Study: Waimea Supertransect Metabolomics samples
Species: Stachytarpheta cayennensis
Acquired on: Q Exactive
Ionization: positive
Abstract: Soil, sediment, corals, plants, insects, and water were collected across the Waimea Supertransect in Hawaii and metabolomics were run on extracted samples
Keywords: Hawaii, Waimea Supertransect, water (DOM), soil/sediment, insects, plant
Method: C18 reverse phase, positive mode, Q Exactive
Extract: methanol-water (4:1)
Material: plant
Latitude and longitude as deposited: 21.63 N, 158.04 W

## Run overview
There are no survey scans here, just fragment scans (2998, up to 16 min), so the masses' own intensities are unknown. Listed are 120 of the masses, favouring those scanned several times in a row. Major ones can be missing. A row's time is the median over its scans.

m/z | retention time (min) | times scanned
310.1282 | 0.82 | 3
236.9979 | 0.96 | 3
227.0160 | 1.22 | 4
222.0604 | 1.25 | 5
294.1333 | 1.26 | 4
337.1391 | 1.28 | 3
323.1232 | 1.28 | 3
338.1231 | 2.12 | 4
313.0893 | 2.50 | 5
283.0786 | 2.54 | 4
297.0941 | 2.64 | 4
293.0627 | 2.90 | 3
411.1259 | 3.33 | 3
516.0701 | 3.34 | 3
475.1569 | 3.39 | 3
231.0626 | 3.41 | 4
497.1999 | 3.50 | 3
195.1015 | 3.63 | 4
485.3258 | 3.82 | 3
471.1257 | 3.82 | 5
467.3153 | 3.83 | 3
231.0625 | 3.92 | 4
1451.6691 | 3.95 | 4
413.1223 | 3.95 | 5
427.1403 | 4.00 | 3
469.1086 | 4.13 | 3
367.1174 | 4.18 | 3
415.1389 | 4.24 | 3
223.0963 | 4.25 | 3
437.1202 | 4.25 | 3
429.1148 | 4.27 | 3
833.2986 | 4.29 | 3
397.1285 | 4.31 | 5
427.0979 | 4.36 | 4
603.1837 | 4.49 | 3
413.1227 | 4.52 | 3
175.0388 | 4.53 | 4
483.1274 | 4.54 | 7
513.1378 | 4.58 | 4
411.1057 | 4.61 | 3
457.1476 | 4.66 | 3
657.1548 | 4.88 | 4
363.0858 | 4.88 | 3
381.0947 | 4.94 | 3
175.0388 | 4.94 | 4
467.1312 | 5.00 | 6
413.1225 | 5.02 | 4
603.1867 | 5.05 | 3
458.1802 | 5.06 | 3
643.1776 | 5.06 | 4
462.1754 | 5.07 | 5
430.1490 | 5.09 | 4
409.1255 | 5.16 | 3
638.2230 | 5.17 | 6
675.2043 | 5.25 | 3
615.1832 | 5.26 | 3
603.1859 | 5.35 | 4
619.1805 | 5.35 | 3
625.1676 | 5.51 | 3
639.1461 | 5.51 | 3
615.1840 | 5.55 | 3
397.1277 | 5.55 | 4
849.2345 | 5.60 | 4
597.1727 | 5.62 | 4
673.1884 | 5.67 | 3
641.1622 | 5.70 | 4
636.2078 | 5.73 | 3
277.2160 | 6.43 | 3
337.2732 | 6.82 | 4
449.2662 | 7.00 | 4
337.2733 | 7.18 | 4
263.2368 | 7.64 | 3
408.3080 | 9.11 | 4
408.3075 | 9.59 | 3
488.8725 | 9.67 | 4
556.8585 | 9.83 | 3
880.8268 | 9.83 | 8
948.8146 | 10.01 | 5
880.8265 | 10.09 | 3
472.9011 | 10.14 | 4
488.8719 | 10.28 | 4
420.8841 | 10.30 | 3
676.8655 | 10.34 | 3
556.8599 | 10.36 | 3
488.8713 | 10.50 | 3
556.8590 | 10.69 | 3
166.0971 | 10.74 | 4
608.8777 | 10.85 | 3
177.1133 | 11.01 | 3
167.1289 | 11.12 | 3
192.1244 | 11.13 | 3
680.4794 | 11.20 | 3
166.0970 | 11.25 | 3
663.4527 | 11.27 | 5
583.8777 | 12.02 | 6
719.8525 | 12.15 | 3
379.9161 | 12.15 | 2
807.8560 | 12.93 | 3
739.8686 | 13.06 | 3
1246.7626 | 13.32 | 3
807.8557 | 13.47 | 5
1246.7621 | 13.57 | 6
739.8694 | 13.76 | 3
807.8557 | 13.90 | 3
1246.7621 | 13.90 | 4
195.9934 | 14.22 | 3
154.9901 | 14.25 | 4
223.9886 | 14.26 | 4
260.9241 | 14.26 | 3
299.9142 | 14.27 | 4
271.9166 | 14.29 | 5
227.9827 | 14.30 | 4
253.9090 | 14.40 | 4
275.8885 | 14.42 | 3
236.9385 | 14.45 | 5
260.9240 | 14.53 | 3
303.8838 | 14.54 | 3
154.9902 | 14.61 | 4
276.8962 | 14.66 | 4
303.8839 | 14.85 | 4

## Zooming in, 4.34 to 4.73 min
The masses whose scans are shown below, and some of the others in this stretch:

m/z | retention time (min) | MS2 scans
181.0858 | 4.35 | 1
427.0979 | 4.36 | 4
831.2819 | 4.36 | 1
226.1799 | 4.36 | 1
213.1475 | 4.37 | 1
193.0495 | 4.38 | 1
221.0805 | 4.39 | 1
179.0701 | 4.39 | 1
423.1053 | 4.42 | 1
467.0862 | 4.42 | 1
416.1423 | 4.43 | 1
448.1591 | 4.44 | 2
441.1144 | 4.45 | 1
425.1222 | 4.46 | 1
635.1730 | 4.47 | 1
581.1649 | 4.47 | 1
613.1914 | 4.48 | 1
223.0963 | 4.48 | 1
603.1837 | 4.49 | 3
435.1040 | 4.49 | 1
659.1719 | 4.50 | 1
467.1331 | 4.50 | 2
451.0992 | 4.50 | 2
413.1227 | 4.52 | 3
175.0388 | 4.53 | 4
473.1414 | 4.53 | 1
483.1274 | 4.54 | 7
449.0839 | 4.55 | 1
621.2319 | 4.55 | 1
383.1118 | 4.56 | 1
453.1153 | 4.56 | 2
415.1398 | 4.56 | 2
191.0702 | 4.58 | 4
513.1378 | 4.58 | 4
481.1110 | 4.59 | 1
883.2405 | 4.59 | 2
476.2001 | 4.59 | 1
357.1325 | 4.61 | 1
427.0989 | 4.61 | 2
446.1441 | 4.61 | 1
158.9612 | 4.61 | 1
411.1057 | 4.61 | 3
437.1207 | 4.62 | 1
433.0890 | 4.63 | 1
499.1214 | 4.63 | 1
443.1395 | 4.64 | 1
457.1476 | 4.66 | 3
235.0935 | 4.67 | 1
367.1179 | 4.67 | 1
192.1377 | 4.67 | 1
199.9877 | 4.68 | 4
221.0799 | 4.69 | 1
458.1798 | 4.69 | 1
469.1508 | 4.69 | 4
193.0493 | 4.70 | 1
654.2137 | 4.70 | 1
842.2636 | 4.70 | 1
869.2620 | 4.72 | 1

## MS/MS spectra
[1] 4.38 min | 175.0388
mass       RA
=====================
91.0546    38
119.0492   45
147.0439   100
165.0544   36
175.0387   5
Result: The ion is C10H7O3+. Confidence 1.00.
Peaks: m/z 91.0546 C7H7+; m/z 119.0492 C8H7O+; m/z 147.0439 C9H7O2+; m/z 175.0387 precursor

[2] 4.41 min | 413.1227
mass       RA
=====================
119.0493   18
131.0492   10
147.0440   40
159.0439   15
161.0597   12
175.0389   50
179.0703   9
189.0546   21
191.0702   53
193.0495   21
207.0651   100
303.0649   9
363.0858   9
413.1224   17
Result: The ion is C22H21O8+. Confidence 0.98.
Peaks: m/z 119.0493 C8H7O+; m/z 131.0492 C9H7O+; m/z 147.0440 C9H7O2+; m/z 159.0439 C10H7O2+; m/z 161.0597 C10H9O2+; m/z 175.0389 C10H7O3+; m/z 179.0703 C10H11O3+; m/z 189.0546 C11H9O3+; m/z 191.0702 C11H11O3+; m/z 193.0495 C10H9O4+; m/z 207.0651 C11H11O4+; m/z 303.0649 C19H11O4+; m/z 413.1224 precursor

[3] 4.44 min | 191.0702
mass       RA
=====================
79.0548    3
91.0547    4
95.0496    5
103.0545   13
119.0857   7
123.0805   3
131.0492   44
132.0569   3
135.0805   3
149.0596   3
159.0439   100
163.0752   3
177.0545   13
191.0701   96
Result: The ion is C11H11O3+. Confidence 1.00.
Peaks: m/z 95.0496 C6H7O+; m/z 103.0545 C8H7+; m/z 119.0857 C9H11+; m/z 131.0492 C9H7O+; m/z 159.0439 C10H7O2+; m/z 177.0545 C10H9O3+; m/z 191.0701 precursor

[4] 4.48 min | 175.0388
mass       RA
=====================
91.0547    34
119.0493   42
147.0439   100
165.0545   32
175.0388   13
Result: The ion is C10H7O3+. Confidence 1.00.
Peaks: m/z 91.0547 C7H7+; m/z 119.0493 C8H7O+; m/z 147.0439 C9H7O2+; m/z 175.0388 precursor

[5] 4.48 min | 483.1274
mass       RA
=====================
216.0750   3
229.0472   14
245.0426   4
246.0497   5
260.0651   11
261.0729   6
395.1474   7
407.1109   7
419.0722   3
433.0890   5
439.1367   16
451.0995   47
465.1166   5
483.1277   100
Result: Best ion formula, uncertain: C23H24NaO10+. Confidence 0.66.
Peaks: m/z 229.0472 C11H10NaO4+; m/z 245.0426 C11H10NaO5+; m/z 246.0497 C11H11NaO5+•; m/z 395.1474 C21H24NaO6+; m/z 407.1109 C21H20NaO7+; m/z 439.1367 C22H24NaO8+; m/z 451.0995 C22H20NaO9+; m/z 465.1166 C23H22NaO9+; m/z 483.1277 precursor

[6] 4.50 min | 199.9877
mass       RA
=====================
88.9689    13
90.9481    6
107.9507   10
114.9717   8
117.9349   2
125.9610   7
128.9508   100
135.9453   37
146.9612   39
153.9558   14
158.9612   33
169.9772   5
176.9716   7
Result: Likely inorganic or metal-containing ion. Confidence 0.80.

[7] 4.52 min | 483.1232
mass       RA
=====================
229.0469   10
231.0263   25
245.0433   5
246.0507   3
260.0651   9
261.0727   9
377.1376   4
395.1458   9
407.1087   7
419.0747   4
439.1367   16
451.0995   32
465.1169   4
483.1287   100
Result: Best ion formula, uncertain: C23H24NaO10+. Confidence 0.66.
Peaks: m/z 229.0469 C11H10NaO4+; m/z 231.0263 C10H8NaO5+; m/z 245.0433 C11H10NaO5+; m/z 246.0507 C11H11NaO5+•; m/z 377.1376 C21H22NaO5+; m/z 439.1367 C22H24NaO8+; m/z 451.0995 C22H20NaO9+; m/z 465.1169 C23H22NaO9+; m/z 483.1287 precursor

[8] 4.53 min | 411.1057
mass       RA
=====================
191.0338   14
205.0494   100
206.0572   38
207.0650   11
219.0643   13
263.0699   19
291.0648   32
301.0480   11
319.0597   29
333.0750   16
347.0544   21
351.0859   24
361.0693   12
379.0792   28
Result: Neutral losses: C2H4O2 to 351.0859. Tentative formulas, best first: C16H20N4O7P+, score 0.14. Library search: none.

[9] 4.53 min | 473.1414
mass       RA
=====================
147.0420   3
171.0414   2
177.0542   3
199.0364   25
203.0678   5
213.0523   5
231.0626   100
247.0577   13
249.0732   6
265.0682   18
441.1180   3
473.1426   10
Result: Ion C22H26NaO10+, likely [M+Na]+ of C22H26O10; structure open. Confidence 0.72.
Peaks: m/z 199.0364 C10H8NaO3+; m/z 203.0678 C10H12NaO3+; m/z 213.0523 C11H10NaO3+; m/z 231.0626 C11H12NaO4+; m/z 247.0577 C11H12NaO5+; m/z 249.0732 C11H14NaO5+; m/z 265.0682 C11H14NaO6+; m/z 473.1426 precursor

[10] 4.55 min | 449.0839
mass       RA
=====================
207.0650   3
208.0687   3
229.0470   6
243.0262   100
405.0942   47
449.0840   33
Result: Tentative formulas, best first: C22H18NaO9+, score 0.60. The first would be C22H18O9 as [M+Na]+. If C22H18NaO9+: fragments: 405.0942 C21H18NaO7+, 243.0262 C11H8NaO5+, 229.0470 C11H10NaO4+. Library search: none.

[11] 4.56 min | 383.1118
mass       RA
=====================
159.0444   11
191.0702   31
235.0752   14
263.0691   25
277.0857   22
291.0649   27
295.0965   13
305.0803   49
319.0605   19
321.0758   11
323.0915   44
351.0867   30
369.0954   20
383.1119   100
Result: The ion is C21H19O7+. Confidence 1.00.
Peaks: m/z 159.0444 C10H7O2+; m/z 191.0702 C11H11O3+; m/z 235.0752 C16H11O2+; m/z 277.0857 C18H13O3+; m/z 291.0649 C18H11O4+; m/z 295.0965 C18H15O4+; m/z 319.0605 C19H11O5+; m/z 321.0758 C19H13O5+; m/z 323.0915 C19H15O5+; m/z 351.0867 C20H15O6+; m/z 383.1119 precursor

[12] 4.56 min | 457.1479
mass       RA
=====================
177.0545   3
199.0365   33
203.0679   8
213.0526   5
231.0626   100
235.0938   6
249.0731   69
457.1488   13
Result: Ion C22H26NaO9+, likely [M+Na]+ of C22H26O9; structure open. Confidence 0.82.
Peaks: m/z 199.0365 C10H8NaO3+; m/z 203.0679 C10H12NaO3+; m/z 213.0526 C11H10NaO3+; m/z 231.0626 C11H12NaO4+; m/z 235.0938 C11H16NaO4+; m/z 249.0731 C11H14NaO5+; m/z 457.1488 precursor

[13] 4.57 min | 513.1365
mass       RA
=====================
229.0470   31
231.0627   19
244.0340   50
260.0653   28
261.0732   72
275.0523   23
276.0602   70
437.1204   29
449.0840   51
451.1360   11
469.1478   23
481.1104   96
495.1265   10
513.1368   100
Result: Ion C24H26NaO11+, likely [M+Na]+ of C24H26O11; structure open. Confidence 0.88.
Peaks: m/z 229.0470 C11H10NaO4+; m/z 231.0627 C11H12NaO4+; m/z 244.0340 C11H9NaO5+•; m/z 260.0653 C12H13NaO5+•; m/z 261.0732 C12H14NaO5+; m/z 275.0523 C12H12NaO6+; m/z 276.0602 C12H13NaO6+•; m/z 437.1204 C22H22NaO8+; m/z 451.1360 C23H24NaO8+; m/z 469.1478 C23H26NaO9+; m/z 481.1104 C23H22NaO10+; m/z 495.1265 C24H24NaO10+; m/z 513.1368 precursor

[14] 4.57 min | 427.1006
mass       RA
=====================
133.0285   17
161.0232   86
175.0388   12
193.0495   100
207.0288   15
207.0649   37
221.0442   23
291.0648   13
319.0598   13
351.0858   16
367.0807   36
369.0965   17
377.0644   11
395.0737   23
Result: Best ion formula, uncertain: C22H19O9+. May be an in-source fragment. Confidence 0.67.
Peaks: m/z 133.0285 C8H5O2+; m/z 161.0232 C9H5O3+; m/z 175.0388 C10H7O3+; m/z 193.0495 C10H9O4+; m/z 207.0288 C10H7O5+; m/z 207.0649 C11H11O4+; m/z 221.0442 C11H9O5+; m/z 291.0648 C18H11O4+; m/z 319.0598 C19H11O5+; m/z 369.0965 C20H17O7+

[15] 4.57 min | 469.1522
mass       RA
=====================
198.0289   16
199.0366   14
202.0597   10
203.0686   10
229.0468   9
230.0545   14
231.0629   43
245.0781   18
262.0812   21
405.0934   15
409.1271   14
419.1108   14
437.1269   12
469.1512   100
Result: Neutral losses: CH4O to 437.1269. No formula scored well. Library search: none.

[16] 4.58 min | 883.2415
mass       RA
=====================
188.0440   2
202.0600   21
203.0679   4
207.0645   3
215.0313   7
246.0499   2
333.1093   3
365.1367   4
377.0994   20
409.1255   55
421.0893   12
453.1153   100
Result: Best ion formula, uncertain: C44H44NaO18+. Confidence 0.66.
Peaks: m/z 202.0600 C10H11NaO3+•; m/z 215.0313 C10H8NaO4+; m/z 365.1367 C20H22NaO5+; m/z 377.0994 C20H18NaO6+; m/z 409.1255 C21H22NaO7+; m/z 421.0893 C21H18NaO8+; m/z 453.1153 C22H22NaO9+

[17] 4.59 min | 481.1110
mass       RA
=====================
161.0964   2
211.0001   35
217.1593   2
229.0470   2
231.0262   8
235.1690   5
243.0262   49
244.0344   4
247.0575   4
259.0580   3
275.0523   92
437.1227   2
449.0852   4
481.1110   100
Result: Best ion formula, uncertain: C23H22NaO10+. This ion alone may not settle the call. Confidence 0.50.
Peaks: m/z 231.0262 C10H8NaO5+; m/z 243.0262 C11H8NaO5+; m/z 247.0575 C11H12NaO5+; m/z 275.0523 C12H12NaO6+; m/z 449.0852 C22H18NaO9+; m/z 481.1110 precursor

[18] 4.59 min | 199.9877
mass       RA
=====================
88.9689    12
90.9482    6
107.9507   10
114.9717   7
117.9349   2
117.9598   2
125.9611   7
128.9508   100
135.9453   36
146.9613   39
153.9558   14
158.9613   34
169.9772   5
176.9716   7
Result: Likely inorganic or metal-containing ion. Confidence 0.80.

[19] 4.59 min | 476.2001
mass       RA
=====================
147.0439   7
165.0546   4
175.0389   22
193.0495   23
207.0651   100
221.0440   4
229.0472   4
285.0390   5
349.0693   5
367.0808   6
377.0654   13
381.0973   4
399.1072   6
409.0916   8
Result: Likely metal adduct ion. Confidence 0.69.

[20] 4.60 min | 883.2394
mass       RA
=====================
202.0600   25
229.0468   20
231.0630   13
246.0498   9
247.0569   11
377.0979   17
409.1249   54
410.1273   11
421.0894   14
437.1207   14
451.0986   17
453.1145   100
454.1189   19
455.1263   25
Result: Best ion formula, uncertain: C44H44NaO18+. Confidence 0.66.
Peaks: m/z 202.0600 C10H11NaO3+•; m/z 229.0468 C11H10NaO4+; m/z 231.0630 C11H12NaO4+; m/z 421.0894 C21H18NaO8+; m/z 437.1207 C22H22NaO8+; m/z 453.1145 C31H17O4+

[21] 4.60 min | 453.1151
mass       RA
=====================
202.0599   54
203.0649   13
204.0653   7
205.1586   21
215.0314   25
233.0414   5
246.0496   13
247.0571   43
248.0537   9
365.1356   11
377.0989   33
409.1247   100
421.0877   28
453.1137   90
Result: Tentative formulas, best first: C20H25N2O6S2+, score 0.26. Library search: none.

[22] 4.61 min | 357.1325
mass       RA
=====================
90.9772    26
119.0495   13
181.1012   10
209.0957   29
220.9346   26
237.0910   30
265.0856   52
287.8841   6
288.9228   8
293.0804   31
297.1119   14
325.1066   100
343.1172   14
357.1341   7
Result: Ion C20H21O6+, likely [M+H]+ of C20H20O6; structure open. Confidence 0.85.
Peaks: m/z 119.0495 C8H7O+; m/z 181.1012 C14H13+; m/z 209.0957 C15H13O+; m/z 237.0910 C16H13O2+; m/z 265.0856 C17H13O3+; m/z 297.1119 C18H17O4+; m/z 325.1066 C19H17O5+; m/z 343.1172 C19H19O6+; m/z 357.1341 precursor

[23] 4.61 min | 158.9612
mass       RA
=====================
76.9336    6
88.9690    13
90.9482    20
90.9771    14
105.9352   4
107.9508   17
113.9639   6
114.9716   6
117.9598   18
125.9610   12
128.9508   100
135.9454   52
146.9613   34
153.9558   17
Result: Likely inorganic or metal-containing ion. Confidence 0.80.

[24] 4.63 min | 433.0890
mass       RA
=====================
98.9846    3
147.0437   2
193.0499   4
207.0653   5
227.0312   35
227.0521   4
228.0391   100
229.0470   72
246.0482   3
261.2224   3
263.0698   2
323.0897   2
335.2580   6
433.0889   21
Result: Best ion formula, uncertain: C22H18NaO8+. Confidence 0.89.
Peaks: m/z 207.0653 C11H11O4+; m/z 227.0312 C11H8NaO4+; m/z 228.0391 C11H9NaO4+•; m/z 229.0470 C11H10NaO4+; m/z 433.0889 precursor

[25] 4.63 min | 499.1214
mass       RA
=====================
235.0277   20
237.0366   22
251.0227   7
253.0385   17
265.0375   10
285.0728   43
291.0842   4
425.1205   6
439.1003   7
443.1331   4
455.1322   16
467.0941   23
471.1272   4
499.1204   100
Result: Ion C23H24NaO11+, likely [M+Na]+ of C23H24O11; structure open.

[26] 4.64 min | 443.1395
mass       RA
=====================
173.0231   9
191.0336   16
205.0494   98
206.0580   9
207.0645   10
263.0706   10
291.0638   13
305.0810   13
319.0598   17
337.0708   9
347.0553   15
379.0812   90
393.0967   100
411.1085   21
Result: Likely metal adduct ion. Confidence 0.62.

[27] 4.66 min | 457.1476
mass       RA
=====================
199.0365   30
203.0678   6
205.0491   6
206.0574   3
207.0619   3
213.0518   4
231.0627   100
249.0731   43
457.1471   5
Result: Ion C22H26NaO9+, likely [M+Na]+ of C22H26O9; structure open. Confidence 0.82.
Peaks: m/z 199.0365 C10H8NaO3+; m/z 203.0678 C10H12NaO3+; m/z 205.0491 C11H9O4+; m/z 231.0627 C11H12NaO4+; m/z 249.0731 C11H14NaO5+; m/z 457.1471 precursor

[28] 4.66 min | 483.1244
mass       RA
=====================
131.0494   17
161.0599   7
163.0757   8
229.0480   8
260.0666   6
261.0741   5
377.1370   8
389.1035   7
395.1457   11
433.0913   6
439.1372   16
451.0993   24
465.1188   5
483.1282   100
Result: Best ion formula, uncertain: C23H24NaO10+. Confidence 0.66.
Peaks: m/z 131.0494 C9H7O+; m/z 161.0599 C10H9O2+; m/z 163.0757 C10H11O2+; m/z 229.0480 C11H10NaO4+; m/z 260.0666 C12H13NaO5+•; m/z 261.0741 C12H14NaO5+; m/z 377.1370 C21H22NaO5+; m/z 389.1035 C23H17O6+; m/z 439.1372 C22H24NaO8+; m/z 483.1282 precursor

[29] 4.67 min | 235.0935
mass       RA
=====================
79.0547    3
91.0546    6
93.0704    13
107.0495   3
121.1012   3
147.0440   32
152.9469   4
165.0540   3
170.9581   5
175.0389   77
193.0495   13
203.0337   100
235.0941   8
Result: Best ion formula, uncertain: C11H16NaO4+. A better scan would help confirm this. Much of the strong signal is not assigned to this ion.

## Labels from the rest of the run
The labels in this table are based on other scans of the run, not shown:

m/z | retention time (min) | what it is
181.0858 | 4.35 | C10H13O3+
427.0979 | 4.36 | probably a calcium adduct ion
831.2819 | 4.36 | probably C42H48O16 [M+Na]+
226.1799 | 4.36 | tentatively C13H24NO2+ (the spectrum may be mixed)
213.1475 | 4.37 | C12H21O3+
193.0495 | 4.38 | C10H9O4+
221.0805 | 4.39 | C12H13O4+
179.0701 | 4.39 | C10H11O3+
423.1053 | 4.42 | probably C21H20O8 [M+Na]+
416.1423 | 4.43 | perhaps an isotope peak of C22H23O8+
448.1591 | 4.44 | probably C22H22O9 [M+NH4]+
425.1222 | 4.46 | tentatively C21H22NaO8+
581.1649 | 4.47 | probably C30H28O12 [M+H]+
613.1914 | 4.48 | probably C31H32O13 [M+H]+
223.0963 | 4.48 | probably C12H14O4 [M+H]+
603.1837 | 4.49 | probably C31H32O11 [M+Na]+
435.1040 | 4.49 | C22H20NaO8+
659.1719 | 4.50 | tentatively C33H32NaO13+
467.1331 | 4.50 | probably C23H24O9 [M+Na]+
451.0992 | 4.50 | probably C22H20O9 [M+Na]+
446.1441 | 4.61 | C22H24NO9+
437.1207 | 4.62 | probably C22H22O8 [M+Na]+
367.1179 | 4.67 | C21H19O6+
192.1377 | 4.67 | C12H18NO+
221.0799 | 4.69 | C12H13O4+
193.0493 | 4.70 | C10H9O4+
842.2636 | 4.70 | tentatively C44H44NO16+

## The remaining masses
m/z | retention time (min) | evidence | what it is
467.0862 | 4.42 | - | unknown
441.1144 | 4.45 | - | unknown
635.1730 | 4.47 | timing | probably [M+Na]+ of the molecule that gives 613.1914 (C31H32O13)
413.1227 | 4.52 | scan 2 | C22H21O8+
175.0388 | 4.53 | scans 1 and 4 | C10H7O3+
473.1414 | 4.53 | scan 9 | probably C22H26O10 [M+Na]+
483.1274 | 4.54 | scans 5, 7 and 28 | tentatively C23H24NaO10+
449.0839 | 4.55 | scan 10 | unknown
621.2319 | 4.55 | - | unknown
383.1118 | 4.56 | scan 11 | C21H19O7+
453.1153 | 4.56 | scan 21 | unknown
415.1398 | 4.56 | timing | probably [M+H]+ of the molecule that gives 437.1207 (C22H22O8)
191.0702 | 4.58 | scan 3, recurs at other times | C11H11O3+ (perhaps background, or a peak's tail)
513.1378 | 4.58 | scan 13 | probably C24H26O11 [M+Na]+
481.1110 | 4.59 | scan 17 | tentatively C23H22NaO10+
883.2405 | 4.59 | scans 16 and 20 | tentatively C44H44NaO18+
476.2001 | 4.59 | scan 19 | probably a metal adduct ion
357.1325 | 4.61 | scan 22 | probably C20H20O6 [M+H]+
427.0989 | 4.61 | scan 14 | tentatively C22H19O9+
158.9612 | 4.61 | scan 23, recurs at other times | probably an inorganic or metal-containing ion (perhaps background, or a peak's tail)
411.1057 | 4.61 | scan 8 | unknown
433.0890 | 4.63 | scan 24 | tentatively C22H18NaO8+
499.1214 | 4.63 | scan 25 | probably C23H24O11 [M+Na]+
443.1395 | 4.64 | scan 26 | probably a metal adduct ion
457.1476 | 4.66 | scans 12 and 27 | probably C22H26O9 [M+Na]+
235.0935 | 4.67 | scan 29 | tentatively C11H16NaO4+ (the spectrum may be mixed)
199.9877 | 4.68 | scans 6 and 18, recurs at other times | probably an inorganic or metal-containing ion (perhaps background, or a peak's tail)
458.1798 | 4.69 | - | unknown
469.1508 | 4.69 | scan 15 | unknown
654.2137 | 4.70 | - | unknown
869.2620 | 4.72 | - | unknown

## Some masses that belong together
- At 4.48 min, 2 masses probably come from one molecule, C31H32O13: 613.1914 [M+H]+ and 635.1730 [M+Na]+.
- At 4.62 min, 2 masses probably come from one molecule, C22H22O8: 437.1207 [M+Na]+ and 415.1398 [M+H]+.